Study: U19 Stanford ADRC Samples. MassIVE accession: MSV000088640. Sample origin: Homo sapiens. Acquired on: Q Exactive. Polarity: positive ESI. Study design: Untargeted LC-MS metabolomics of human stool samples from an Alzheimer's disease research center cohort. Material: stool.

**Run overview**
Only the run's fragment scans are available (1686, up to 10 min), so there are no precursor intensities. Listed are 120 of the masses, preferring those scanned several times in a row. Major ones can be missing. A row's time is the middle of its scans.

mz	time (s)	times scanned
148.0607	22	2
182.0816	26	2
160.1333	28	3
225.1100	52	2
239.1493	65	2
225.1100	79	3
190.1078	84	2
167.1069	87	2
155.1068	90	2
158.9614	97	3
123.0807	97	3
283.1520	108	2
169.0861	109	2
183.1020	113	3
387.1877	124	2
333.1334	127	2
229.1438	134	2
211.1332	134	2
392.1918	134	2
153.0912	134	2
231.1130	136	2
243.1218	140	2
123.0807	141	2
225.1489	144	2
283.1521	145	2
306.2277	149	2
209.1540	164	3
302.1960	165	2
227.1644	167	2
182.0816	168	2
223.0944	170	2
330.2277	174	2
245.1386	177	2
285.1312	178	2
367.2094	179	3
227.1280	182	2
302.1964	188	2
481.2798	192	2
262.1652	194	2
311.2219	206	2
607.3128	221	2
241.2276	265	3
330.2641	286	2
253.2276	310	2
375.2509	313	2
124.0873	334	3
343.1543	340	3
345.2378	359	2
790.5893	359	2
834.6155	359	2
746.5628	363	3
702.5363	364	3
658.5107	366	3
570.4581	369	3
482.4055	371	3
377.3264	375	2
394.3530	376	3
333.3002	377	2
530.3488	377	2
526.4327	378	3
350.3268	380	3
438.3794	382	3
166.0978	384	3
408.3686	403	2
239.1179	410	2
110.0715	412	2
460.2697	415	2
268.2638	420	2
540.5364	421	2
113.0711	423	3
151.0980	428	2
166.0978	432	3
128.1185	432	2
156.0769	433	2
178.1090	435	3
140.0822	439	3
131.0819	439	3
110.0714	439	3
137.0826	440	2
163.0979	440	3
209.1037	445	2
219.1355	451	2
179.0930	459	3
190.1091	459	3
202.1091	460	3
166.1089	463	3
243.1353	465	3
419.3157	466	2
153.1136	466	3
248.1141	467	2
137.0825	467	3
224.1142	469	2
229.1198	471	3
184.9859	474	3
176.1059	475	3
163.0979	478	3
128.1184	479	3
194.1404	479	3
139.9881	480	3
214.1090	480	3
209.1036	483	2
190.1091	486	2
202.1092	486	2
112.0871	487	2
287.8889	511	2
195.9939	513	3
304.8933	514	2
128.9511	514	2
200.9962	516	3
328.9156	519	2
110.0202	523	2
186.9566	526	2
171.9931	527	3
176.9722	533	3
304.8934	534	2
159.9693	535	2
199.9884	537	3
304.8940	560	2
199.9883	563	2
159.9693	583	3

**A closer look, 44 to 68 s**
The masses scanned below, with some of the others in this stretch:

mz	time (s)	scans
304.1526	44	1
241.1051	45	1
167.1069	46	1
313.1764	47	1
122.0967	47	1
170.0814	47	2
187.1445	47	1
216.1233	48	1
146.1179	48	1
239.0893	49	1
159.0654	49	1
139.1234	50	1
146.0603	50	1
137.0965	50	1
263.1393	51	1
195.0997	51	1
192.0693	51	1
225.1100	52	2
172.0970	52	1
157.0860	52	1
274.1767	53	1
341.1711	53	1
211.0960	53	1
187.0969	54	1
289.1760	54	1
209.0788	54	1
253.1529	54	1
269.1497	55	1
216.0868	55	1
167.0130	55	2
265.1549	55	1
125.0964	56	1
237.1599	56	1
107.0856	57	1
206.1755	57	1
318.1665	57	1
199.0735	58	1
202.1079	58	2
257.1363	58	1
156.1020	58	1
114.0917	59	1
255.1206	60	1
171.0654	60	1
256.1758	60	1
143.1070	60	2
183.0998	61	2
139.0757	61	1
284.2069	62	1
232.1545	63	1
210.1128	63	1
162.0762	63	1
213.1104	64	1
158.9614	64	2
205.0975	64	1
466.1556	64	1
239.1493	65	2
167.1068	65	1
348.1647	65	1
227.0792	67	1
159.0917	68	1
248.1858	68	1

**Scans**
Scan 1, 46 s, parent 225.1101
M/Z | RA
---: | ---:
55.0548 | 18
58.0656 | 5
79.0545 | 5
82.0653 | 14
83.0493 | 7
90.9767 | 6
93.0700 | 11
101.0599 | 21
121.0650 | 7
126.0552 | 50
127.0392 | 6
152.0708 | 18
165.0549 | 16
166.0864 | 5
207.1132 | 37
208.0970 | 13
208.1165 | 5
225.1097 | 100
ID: Ion formula probably C10H18NaO4+. A better scan would help confirm this.

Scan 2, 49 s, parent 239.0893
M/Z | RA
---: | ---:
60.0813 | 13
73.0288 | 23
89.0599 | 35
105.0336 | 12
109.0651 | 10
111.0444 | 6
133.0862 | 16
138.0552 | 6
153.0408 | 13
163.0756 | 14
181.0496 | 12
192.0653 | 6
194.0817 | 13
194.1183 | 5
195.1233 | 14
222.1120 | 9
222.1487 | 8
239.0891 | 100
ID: Low-mass fragments fit 133.0862 C6H13O3+, 111.0444 C6H7O2+, 109.0651 C7H9O+, 89.0599 C4H9O2+, 73.0288 C3H5O2+, 60.0813 C3H10N+. Possible markers: 133.0862 (polyethylene glycol unit), 89.0599 (polyethylene glycol unit).

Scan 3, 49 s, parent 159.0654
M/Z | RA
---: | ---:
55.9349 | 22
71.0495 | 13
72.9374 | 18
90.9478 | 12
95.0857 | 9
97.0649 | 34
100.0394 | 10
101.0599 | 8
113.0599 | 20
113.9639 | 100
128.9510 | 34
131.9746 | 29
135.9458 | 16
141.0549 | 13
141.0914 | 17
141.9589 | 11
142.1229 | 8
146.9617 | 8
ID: Ion C7H11O4+, likely [M+H]+ of C7H10O4; structure open. Much of the strong signal is not assigned to this ion.

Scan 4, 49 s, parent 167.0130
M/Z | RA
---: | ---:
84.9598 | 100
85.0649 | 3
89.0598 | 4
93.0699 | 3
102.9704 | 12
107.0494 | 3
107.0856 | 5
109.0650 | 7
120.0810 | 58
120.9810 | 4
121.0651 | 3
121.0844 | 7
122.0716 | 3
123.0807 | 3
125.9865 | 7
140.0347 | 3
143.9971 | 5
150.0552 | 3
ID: Probably not a sample metabolite as such: calcium adduct ion, CaC5H7N2O2+. A better scan would help confirm this. Confidence 0.84.

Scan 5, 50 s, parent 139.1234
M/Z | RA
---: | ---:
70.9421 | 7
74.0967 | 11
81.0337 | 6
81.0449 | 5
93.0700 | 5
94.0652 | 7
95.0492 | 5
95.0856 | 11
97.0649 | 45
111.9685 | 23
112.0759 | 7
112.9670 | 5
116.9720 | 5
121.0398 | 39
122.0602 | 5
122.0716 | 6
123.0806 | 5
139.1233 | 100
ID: Ion formula probably C8H15N2+. This ion alone may not settle the call.

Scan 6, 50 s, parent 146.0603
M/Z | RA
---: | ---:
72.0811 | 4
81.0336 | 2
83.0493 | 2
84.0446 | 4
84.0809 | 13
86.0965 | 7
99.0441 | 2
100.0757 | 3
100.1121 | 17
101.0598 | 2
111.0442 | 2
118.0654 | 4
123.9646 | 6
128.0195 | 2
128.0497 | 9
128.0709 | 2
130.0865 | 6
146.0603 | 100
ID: Ion formula C9H8NO+; adduct and structure open. A better scan would help confirm this.

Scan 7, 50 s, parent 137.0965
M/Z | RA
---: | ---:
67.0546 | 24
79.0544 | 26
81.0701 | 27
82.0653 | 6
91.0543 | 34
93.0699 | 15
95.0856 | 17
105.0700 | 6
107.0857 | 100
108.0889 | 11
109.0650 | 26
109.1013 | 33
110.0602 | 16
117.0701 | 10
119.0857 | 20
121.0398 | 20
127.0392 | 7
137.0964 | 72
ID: Ion formula C9H13O+; adduct and structure open. Confidence 1.00.
Peaks: m/z 137.0964 precursor | m/z 119.0857 C9H11+ (loss of H2O) | m/z 109.1013 C8H13+ (loss of CO) | m/z 109.0650 C7H9O+ (loss of C2H4) | m/z 107.0857 C8H11+ (loss of CH2O) | m/z 105.0700 C8H9+ (loss of CH4O) | m/z 95.0856 C7H11+ (loss of C2H2O) | m/z 93.0699 C7H9+ (loss of C2H4O) | m/z 91.0543 C7H7+ (loss of C2H6O) | m/z 81.0701 C6H9+ (loss of C3H4O) | m/z 79.0544 C6H7+ (loss of C3H6O) | m/z 67.0546 C5H7+ (loss of C4H6O)

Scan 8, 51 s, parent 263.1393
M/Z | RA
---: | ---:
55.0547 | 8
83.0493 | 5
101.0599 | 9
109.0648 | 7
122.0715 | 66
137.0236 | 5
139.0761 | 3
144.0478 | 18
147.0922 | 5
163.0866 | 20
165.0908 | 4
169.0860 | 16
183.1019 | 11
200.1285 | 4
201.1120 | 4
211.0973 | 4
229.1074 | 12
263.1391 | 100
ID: Ion formula probably C14H19N2O3+. A better scan would help confirm this.

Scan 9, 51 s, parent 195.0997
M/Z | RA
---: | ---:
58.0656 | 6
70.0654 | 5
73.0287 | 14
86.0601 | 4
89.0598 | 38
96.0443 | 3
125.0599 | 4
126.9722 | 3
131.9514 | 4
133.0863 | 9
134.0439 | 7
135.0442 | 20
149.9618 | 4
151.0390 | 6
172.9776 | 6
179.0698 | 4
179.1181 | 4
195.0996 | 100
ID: Low-mass fragments fit 133.0863 C6H13O3+, 125.0599 C7H9O2+, 89.0598 C4H9O2+, 86.0601 C4H8NO+, 73.0287 C3H5O2+, 70.0654 C4H8N+, 58.0656 C3H8N+. Possible markers: 133.0863 (polyethylene glycol unit), 89.0598 (polyethylene glycol unit).

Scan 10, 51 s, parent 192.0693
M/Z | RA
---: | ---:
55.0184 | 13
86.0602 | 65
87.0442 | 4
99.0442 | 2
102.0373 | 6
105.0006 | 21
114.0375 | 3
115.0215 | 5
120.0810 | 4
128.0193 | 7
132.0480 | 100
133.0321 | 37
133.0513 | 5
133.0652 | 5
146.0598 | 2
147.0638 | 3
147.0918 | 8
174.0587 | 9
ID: Likely 3-(2-acetamidoethylsulfanyl)propanoic acid, CC(=O)NCCSCCC(=O)O (C7H13NO3S, [M+H]+). Confidence 0.72. Likely class: Carboxylic acids and derivatives.
Candidates for C7H13NO3S [M+H]+, with the chance of each: 3-(2-acetamidoethylsulfanyl)propanoic acid, CC(=O)NCCSCCC(=O)O (0.72) | not listed (0.28)
Peaks: m/z 174.0587 C7H12NO2S+ (loss of H2O) | m/z 133.0321 C5H9O2S+ (loss of C2H5NO) | m/z 132.0480 C5H10NOS+ (loss of C2H4O2) | m/z 115.0215 C5H7OS+ (loss of C2H7NO2) | m/z 105.0006 C3H5O2S+ (loss of C4H9NO) | m/z 102.0373 C4H8NS+ (loss of C3H6O3) | m/z 86.0602 C4H8NO+ (loss of C3H6O2S) | m/z 55.0184 C3H3O+ (loss of C4H11NO2S)

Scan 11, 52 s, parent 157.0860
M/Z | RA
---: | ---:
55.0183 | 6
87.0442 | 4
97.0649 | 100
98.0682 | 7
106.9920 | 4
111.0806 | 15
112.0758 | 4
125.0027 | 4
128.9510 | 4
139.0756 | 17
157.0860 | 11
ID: Ion C8H13O3+, likely [M+H]+ of C8H12O3; structure open. Confidence 0.87.
Candidates for C8H12O3 [M+H]+, with the chance of each: 6-(2-oxopropyl)oxan-2-one, CC(=O)CC1CCCC(=O)O1 (0.14) | 5-butanoyloxolan-2-one, CCCC(=O)C1CCC(=O)O1 (0.08) | 3-(3-oxobutyl)oxolan-2-one, CC(=O)CCC1CCOC1=O (0.04) | not listed (0.74)
Peaks: m/z 157.0860 precursor | m/z 139.0756 C8H11O2+ (loss of H2O) | m/z 111.0806 C7H11O+ (loss of CH2O2) | m/z 97.0649 C6H9O+ (loss of C2H4O2) | m/z 87.0442 C4H7O2+ (loss of C4H6O) | m/z 55.0183 C3H3O+ (loss of C5H10O2)

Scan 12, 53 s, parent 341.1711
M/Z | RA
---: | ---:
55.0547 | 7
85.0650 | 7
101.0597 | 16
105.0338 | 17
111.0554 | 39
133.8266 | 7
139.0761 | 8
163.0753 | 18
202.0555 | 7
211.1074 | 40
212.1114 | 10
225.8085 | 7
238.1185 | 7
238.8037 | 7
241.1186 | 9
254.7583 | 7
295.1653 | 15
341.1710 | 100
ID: Ion formula probably C16H25N2O6+. Confidence 0.82.
Peaks: m/z 341.1710 precursor | m/z 295.1653 C15H23N2O4+ (loss of CH2O2) | m/z 241.1186 C11H17N2O4+ (loss of C5H8O2) | m/z 211.1074 C10H15N2O3+ (loss of C6H10O3) | m/z 163.0753 C10H11O2+ (loss of C6H14N2O4) | m/z 139.0761 C8H11O2+ | m/z 111.0554 C5H7N2O+ | m/z 105.0338 C7H5O+ | m/z 101.0597 C5H9O2+ | m/z 85.0650 C5H9O+ | m/z 55.0547 C4H7+

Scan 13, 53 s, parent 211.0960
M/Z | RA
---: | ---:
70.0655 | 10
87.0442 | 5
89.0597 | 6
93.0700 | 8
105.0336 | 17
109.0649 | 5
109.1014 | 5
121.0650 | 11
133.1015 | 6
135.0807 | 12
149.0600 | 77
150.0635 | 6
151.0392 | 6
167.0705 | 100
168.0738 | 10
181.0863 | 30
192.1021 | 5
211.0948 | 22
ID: Ion formula probably C11H15O4+. A better scan would help confirm this. Confidence 0.83.
Peaks: m/z 211.0948 precursor | m/z 181.0863 C10H13O3+ (loss of CH2O) | m/z 167.0705 C9H11O3+ (loss of C2H4O) | m/z 151.0392 C8H7O3+ (loss of C3H8O) | m/z 149.0600 C9H9O2+ (loss of C2H6O2) | m/z 135.0807 C9H11O+ (loss of C2H4O3) | m/z 133.1015 C10H13+ (loss of CH2O4) | m/z 121.0650 C8H9O+ (loss of C3H6O3) | m/z 109.1014 C8H13+ (loss of C3H2O4) | m/z 109.0649 C7H9O+ (loss of C4H6O3) | m/z 105.0336 C7H5O+ (loss of C4H10O3) | m/z 93.0700 C7H9+ (loss of C4H6O4) | m/z 89.0597 C4H9O2+ (loss of C7H6O2) | m/z 87.0442 C4H7O2+ (loss of C7H8O2)

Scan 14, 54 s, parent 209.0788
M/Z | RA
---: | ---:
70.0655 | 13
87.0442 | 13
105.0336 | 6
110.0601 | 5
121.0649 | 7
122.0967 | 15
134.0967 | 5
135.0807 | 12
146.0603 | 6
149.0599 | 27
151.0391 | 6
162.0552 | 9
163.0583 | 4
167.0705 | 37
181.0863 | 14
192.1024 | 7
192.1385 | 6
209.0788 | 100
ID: Low-mass fragments fit 87.0442 C4H7O2+, 70.0655 C4H8N+. Possible markers: 70.0655 (proline immonium).

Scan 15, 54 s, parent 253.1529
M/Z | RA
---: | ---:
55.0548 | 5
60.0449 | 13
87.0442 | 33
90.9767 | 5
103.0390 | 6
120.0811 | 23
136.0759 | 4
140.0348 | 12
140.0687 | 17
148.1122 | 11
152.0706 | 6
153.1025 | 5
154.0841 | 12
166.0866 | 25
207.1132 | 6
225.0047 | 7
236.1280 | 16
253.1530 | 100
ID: Ion C11H22N2NaO3+, likely [M+Na]+ of C11H22N2O3; structure open. Confidence 0.91.
Peaks: m/z 253.1530 precursor | m/z 166.0866 C9H12NO2+ | m/z 154.0841 C6H13NNaO2+ (loss of C5H9NO) | m/z 153.1025 C8H13N2O+ | m/z 152.0706 C8H10NO2+ | m/z 148.1122 C10H14N+ | m/z 140.0687 C5H11NNaO2+ (loss of C6H11NO) | m/z 136.0759 C8H10NO+ | m/z 120.0811 C8H10N+ | m/z 103.0390 C4H7O3+ (loss of C7H15N2Na) | m/z 87.0442 C4H7O2+ (loss of C7H15N2NaO) | m/z 60.0449 C2H6NO+ (loss of C9H16NNaO2) | m/z 55.0548 C4H7+ (loss of C7H15N2NaO3)

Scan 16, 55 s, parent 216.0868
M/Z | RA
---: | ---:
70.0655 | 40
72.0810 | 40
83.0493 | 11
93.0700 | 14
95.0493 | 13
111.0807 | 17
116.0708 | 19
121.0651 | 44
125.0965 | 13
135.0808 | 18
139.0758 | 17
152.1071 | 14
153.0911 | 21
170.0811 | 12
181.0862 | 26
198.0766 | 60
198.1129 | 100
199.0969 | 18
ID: Ion C9H14NO5+, likely [M+H]+ of C9H13NO5; structure open. Confidence 0.80.
Candidates for C9H13NO5 [M+H]+, with the chance of each: Succinyl-L-proline, O=C(O)CCC(=O)N1CCCC1C(=O)O (0.21) | CC1CC(=O)C(CC(=O)O)C1C[N+](=O)[O-] (0.08) | not listed (0.71)
Peaks: m/z 198.0766 C9H12NO4+ (loss of H2O) | m/z 170.0811 C8H12NO3+ (loss of CH2O2) | m/z 139.0758 C8H11O2+ (loss of CH3NO3) | m/z 125.0965 C8H13O+ (loss of CHNO4) | m/z 121.0651 C8H9O+ (loss of CH5NO4) | m/z 116.0708 C5H10NO2+ (loss of C4H4O3) | m/z 111.0807 C7H11O+ (loss of C2H3NO4) | m/z 95.0493 C6H7O+ (loss of C3H7NO4) | m/z 93.0700 C7H9+ (loss of C2H5NO5) | m/z 83.0493 C5H7O+ (loss of C4H7NO4) | m/z 72.0810 C4H10N+ (loss of C5H4O5) | m/z 70.0655 C4H8N+ (loss of C5H6O5)

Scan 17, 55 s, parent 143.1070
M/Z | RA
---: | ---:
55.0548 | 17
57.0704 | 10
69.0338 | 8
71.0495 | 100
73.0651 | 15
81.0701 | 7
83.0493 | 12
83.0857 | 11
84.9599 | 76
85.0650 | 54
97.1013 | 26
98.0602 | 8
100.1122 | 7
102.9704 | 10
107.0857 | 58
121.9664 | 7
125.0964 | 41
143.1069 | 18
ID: Ion C8H15O2+, likely [M+H]+ of C8H14O2; structure open. Confidence 0.88.
Peaks: m/z 143.1069 precursor | m/z 125.0964 C8H13O+ (loss of H2O) | m/z 107.0857 C8H11+ (loss of 2 H2O) | m/z 97.1013 C7H13+ (loss of CH2O2) | m/z 85.0650 C5H9O+ (loss of C3H6O) | m/z 83.0857 C6H11+ (loss of C2H4O2) | m/z 83.0493 C5H7O+ (loss of C3H8O) | m/z 81.0701 C6H9+ (loss of C2H6O2) | m/z 73.0651 C4H9O+ (loss of C4H6O) | m/z 71.0495 C4H7O+ (loss of C4H8O) | m/z 69.0338 C4H5O+ (loss of C4H10O) | m/z 57.0704 C4H9+ (loss of C4H6O2) | m/z 55.0548 C4H7+ (loss of C4H8O2)

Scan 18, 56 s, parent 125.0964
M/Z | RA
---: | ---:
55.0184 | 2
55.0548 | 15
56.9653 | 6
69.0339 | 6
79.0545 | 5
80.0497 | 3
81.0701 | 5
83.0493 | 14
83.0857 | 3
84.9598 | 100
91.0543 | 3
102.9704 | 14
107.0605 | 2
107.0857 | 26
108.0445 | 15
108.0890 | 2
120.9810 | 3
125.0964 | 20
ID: Elutes with scan 17, and together they fit one molecule, C8H14O2, as [M+H]+ there and [M+H-H2O]+ here. The ion is then C8H13O+.

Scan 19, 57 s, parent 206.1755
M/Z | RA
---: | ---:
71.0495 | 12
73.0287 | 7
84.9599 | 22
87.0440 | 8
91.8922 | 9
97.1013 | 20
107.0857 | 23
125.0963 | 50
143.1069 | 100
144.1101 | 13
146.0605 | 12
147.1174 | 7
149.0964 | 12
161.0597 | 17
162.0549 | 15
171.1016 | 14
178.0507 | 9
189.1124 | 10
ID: Ion C10H24NO3+, likely [M+NH4]+ of C10H20O3; structure open. Confidence 0.84.
Peaks: m/z 143.1069 C8H15O2+ | m/z 125.0963 C8H13O+ | m/z 107.0857 C8H11+ | m/z 97.1013 C7H13+ | m/z 87.0440 C4H7O2+ | m/z 73.0287 C3H5O2+ | m/z 71.0495 C4H7O+

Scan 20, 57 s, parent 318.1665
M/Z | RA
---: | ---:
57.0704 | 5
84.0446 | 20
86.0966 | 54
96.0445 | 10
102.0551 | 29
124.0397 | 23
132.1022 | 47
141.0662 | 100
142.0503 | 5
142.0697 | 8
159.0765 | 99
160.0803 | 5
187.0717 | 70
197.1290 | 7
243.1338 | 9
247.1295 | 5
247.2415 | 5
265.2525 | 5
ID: Tentatively Gly-Glu-Leu, CC(C)CC(NC(=O)C(CCC(=O)O)NC(=O)CN)C(=O)O or a related isomer (C13H23N3O6, [M+H]+). Confidence 0.51.
Candidates for C13H23N3O6 [M+H]+, with the chance of each: Gly-Glu-Leu, CC(C)CC(NC(=O)C(CCC(=O)O)NC(=O)CN)C(=O)O (0.33) | Gly-Glu-Ile, CCC(C)C(NC(=O)C(CCC(=O)O)NC(=O)CN)C(=O)O (0.09) | not listed (0.58)
Peaks: m/z 247.1295 C10H19N2O5+ (loss of C3H5NO) | m/z 243.1338 C11H19N2O4+ (loss of C2H5NO2) | m/z 197.1290 C10H17N2O2+ (loss of C3H7NO4) | m/z 187.0717 C7H11N2O4+ (loss of C6H13NO2) | m/z 159.0765 C6H11N2O3+ (loss of C7H13NO3) | m/z 142.0503 C6H8NO3+ (loss of C7H16N2O3) | m/z 141.0662 C6H9N2O2+ (loss of C7H15NO4) | m/z 132.1022 C6H14NO2+ (loss of C7H10N2O4) | m/z 124.0397 C6H6NO2+ (loss of C7H18N2O4) | m/z 102.0551 C4H8NO2+ | m/z 96.0445 C5H6NO+ | m/z 86.0966 C5H12N+ | m/z 84.0446 C4H6NO+ | m/z 57.0704 C4H9+

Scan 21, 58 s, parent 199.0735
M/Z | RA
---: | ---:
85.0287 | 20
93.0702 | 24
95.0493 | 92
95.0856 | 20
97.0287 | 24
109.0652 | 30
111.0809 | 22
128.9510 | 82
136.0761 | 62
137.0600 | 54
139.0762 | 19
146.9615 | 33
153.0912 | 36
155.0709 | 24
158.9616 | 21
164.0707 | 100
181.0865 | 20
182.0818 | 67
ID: Low-mass fragments fit 155.0709 C8H11O3+, 136.0761 C8H10NO+, 111.0809 C7H11O+, 109.0652 C7H9O+, 97.0287 C5H5O2+, 95.0856 C7H11+, 95.0493 C6H7O+, 93.0702 C7H9+, 85.0287 C4H5O2+. Possible markers: 136.0761 (tyrosine immonium).

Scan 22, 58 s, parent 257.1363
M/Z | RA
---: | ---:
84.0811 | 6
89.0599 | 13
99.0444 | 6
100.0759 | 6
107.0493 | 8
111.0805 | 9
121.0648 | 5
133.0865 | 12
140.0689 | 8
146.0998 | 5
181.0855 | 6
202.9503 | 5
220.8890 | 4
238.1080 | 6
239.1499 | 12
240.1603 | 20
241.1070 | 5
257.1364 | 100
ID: Low-mass fragments fit 133.0865 C6H13O3+, 100.0759 C5H10NO+, 89.0599 C4H9O2+, 84.0811 C5H10N+. Possible markers: 133.0865 (polyethylene glycol unit), 89.0599 (polyethylene glycol unit), 84.0811 (lysine or pipecolate immonium).

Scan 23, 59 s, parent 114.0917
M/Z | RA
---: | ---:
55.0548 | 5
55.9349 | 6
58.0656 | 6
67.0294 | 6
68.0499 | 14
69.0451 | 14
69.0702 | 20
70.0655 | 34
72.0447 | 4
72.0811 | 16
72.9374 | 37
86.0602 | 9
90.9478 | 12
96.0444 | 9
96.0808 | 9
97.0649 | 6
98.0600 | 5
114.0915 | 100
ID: Ion C6H12NO+, likely [M+H]+ of C6H11NO; structure open. Confidence 0.79.
Candidates for C6H11NO [M+H]+, with the chance of each: Caprolactam, OC1=NCCCCC1 (0.13) | 3-iminohexan-2-one, CCCC(=N)C(C)=O (0.05) | not listed (0.82)
Peaks: m/z 114.0915 precursor | m/z 98.0600 C5H8NO+ (loss of CH4) | m/z 97.0649 C6H9O+ (loss of NH3) | m/z 96.0808 C6H10N+ (loss of H2O) | m/z 86.0602 C4H8NO+ (loss of C2H4) | m/z 72.0811 C4H10N+ (loss of C2H2O) | m/z 72.0447 C3H6NO+ (loss of C3H6) | m/z 70.0655 C4H8N+ (loss of C2H4O) | m/z 69.0702 C5H9+ (loss of CH3NO) | m/z 68.0499 C4H6N+ (loss of C2H6O) | m/z 58.0656 C3H8N+ (loss of C3H4O) | m/z 55.0548 C4H7+ (loss of C2H5NO)

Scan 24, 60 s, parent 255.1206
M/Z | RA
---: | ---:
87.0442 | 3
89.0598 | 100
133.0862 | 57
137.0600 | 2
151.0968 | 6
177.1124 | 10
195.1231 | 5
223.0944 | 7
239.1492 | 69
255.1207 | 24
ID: Low-mass fragments fit 151.0968 C6H15O4+, 133.0862 C6H13O3+, 89.0598 C4H9O2+. Possible markers: 133.0862 (polyethylene glycol unit), 89.0598 (polyethylene glycol unit).

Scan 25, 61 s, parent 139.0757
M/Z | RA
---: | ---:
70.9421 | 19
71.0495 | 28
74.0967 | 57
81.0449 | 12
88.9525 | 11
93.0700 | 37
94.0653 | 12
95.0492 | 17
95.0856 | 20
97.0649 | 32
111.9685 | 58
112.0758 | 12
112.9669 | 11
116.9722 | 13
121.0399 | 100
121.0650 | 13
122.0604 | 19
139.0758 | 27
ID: Ion formula C8H11O2+; adduct and structure open. A better scan would help confirm this.

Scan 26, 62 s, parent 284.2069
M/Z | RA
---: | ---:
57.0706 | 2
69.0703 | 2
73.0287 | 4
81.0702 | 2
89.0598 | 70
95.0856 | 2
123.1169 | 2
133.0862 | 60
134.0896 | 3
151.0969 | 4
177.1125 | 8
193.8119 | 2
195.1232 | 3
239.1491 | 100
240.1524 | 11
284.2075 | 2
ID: Tentatively 3,6,9,12,15-Pentaoxaheptadecan-1-ol, CCOCCOCCOCCOCCOCCO (C12H26O6, [M+NH4]+). Confidence 0.54. Likely class: Organooxygen compounds.
Candidates for C12H26O6 [M+NH4]+, with the chance of each: 3,6,9,12,15-Pentaoxaheptadecan-1-ol, CCOCCOCCOCCOCCOCCO (0.54) | not listed (0.46)
Peaks: m/z 284.2075 precursor | m/z 239.1491 C10H23O6+ (loss of C2H7N) | m/z 133.0862 C6H13O3+ | m/z 89.0598 C4H9O2+

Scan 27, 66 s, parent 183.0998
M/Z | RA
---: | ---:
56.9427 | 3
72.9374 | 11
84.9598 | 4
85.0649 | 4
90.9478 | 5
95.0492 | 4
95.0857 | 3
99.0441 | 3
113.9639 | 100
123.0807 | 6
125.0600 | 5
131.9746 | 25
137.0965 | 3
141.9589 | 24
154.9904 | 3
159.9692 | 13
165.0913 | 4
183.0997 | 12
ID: Reads as inorganic or metal-containing ion. A better scan would help confirm this. Confidence 0.78.

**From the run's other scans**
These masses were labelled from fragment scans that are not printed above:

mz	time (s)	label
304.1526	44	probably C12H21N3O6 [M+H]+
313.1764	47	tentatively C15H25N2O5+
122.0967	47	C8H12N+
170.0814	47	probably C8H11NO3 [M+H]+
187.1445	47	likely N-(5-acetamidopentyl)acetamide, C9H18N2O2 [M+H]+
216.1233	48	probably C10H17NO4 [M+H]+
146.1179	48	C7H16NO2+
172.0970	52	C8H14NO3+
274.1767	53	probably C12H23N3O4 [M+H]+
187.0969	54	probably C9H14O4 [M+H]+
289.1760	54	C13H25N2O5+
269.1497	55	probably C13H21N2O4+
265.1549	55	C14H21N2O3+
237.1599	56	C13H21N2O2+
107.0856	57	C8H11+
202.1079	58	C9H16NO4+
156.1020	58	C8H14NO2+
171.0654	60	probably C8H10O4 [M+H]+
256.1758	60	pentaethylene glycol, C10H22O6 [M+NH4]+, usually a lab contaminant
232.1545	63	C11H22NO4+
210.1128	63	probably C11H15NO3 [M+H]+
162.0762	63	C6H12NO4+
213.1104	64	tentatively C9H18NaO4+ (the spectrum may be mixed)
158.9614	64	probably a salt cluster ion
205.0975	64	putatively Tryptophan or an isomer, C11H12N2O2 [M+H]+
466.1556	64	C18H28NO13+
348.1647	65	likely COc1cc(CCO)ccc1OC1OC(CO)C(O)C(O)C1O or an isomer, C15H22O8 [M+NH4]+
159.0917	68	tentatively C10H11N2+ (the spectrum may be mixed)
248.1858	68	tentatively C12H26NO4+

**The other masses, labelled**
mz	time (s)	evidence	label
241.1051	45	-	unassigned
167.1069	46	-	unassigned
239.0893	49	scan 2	unassigned
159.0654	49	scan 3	probably C7H10O4 [M+H]+ (the spectrum may be mixed)
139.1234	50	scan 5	tentatively C8H15N2+
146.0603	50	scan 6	probably C9H8NO+
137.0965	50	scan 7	C9H13O+
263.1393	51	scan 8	tentatively C14H19N2O3+
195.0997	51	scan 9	unassigned
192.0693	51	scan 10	likely 3-(2-acetamidoethylsulfanyl)propanoic acid, C7H13NO3S [M+H]+
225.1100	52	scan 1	tentatively C10H18NaO4+
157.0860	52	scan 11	probably C8H12O3 [M+H]+
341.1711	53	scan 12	tentatively C16H25N2O6+
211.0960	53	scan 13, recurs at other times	tentatively C11H15O4+ (perhaps background, or a peak's tail)
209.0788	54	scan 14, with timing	probably [M+Na]+ of the molecule that gives 187.0969 (C9H14O4)
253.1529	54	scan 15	probably C11H22N2O3 [M+Na]+
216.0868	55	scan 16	probably C9H13NO5 [M+H]+
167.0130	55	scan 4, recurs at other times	probably a calcium adduct ion (perhaps background, or a peak's tail)
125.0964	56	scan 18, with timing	probably [M+H-H2O]+ of the molecule that gives 143.1070 (C8H14O2)
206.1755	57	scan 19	probably C10H20O3 [M+NH4]+
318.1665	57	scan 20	tentatively Gly-Glu-Leu or an isomer, C13H23N3O6 [M+H]+
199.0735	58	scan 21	unassigned
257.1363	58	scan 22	unassigned
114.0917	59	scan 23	probably C6H11NO [M+H]+
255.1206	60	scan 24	unassigned
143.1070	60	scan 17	probably C8H14O2 [M+H]+
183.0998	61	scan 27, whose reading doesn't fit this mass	unassigned
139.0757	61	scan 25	probably C8H11O2+
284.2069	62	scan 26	tentatively 3,6,9,12,15-Pentaoxaheptadecan-1-ol, C12H26O6 [M+NH4]+, usually a lab contaminant
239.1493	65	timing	probably [M+H]+ of the molecule that gives 256.1758 (pentaethylene glycol), usually a lab contaminant
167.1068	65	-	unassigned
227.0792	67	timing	probably [M+Na]+ of the molecule that gives 205.0975 (putatively Tryptophan or an isomer)

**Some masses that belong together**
- At 54 s, 2 masses probably come from one molecule, C9H14O4: 187.0969 [M+H]+ and 209.0788 [M+Na]+.
- At 60 s, 2 masses probably come from one molecule, pentaethylene glycol (C10H22O6), usually a lab contaminant: 256.1758 [M+NH4]+ and 239.1493 [M+H]+.
- At 60 s, 2 masses probably come from one molecule, C8H14O2: 143.1070 [M+H]+ and 125.0964 [M+H-H2O]+.
- At 64 s, 2 masses probably come from one molecule, putatively Tryptophan or an isomer (C11H12N2O2): 205.0975 [M+H]+ and 227.0792 [M+Na]+.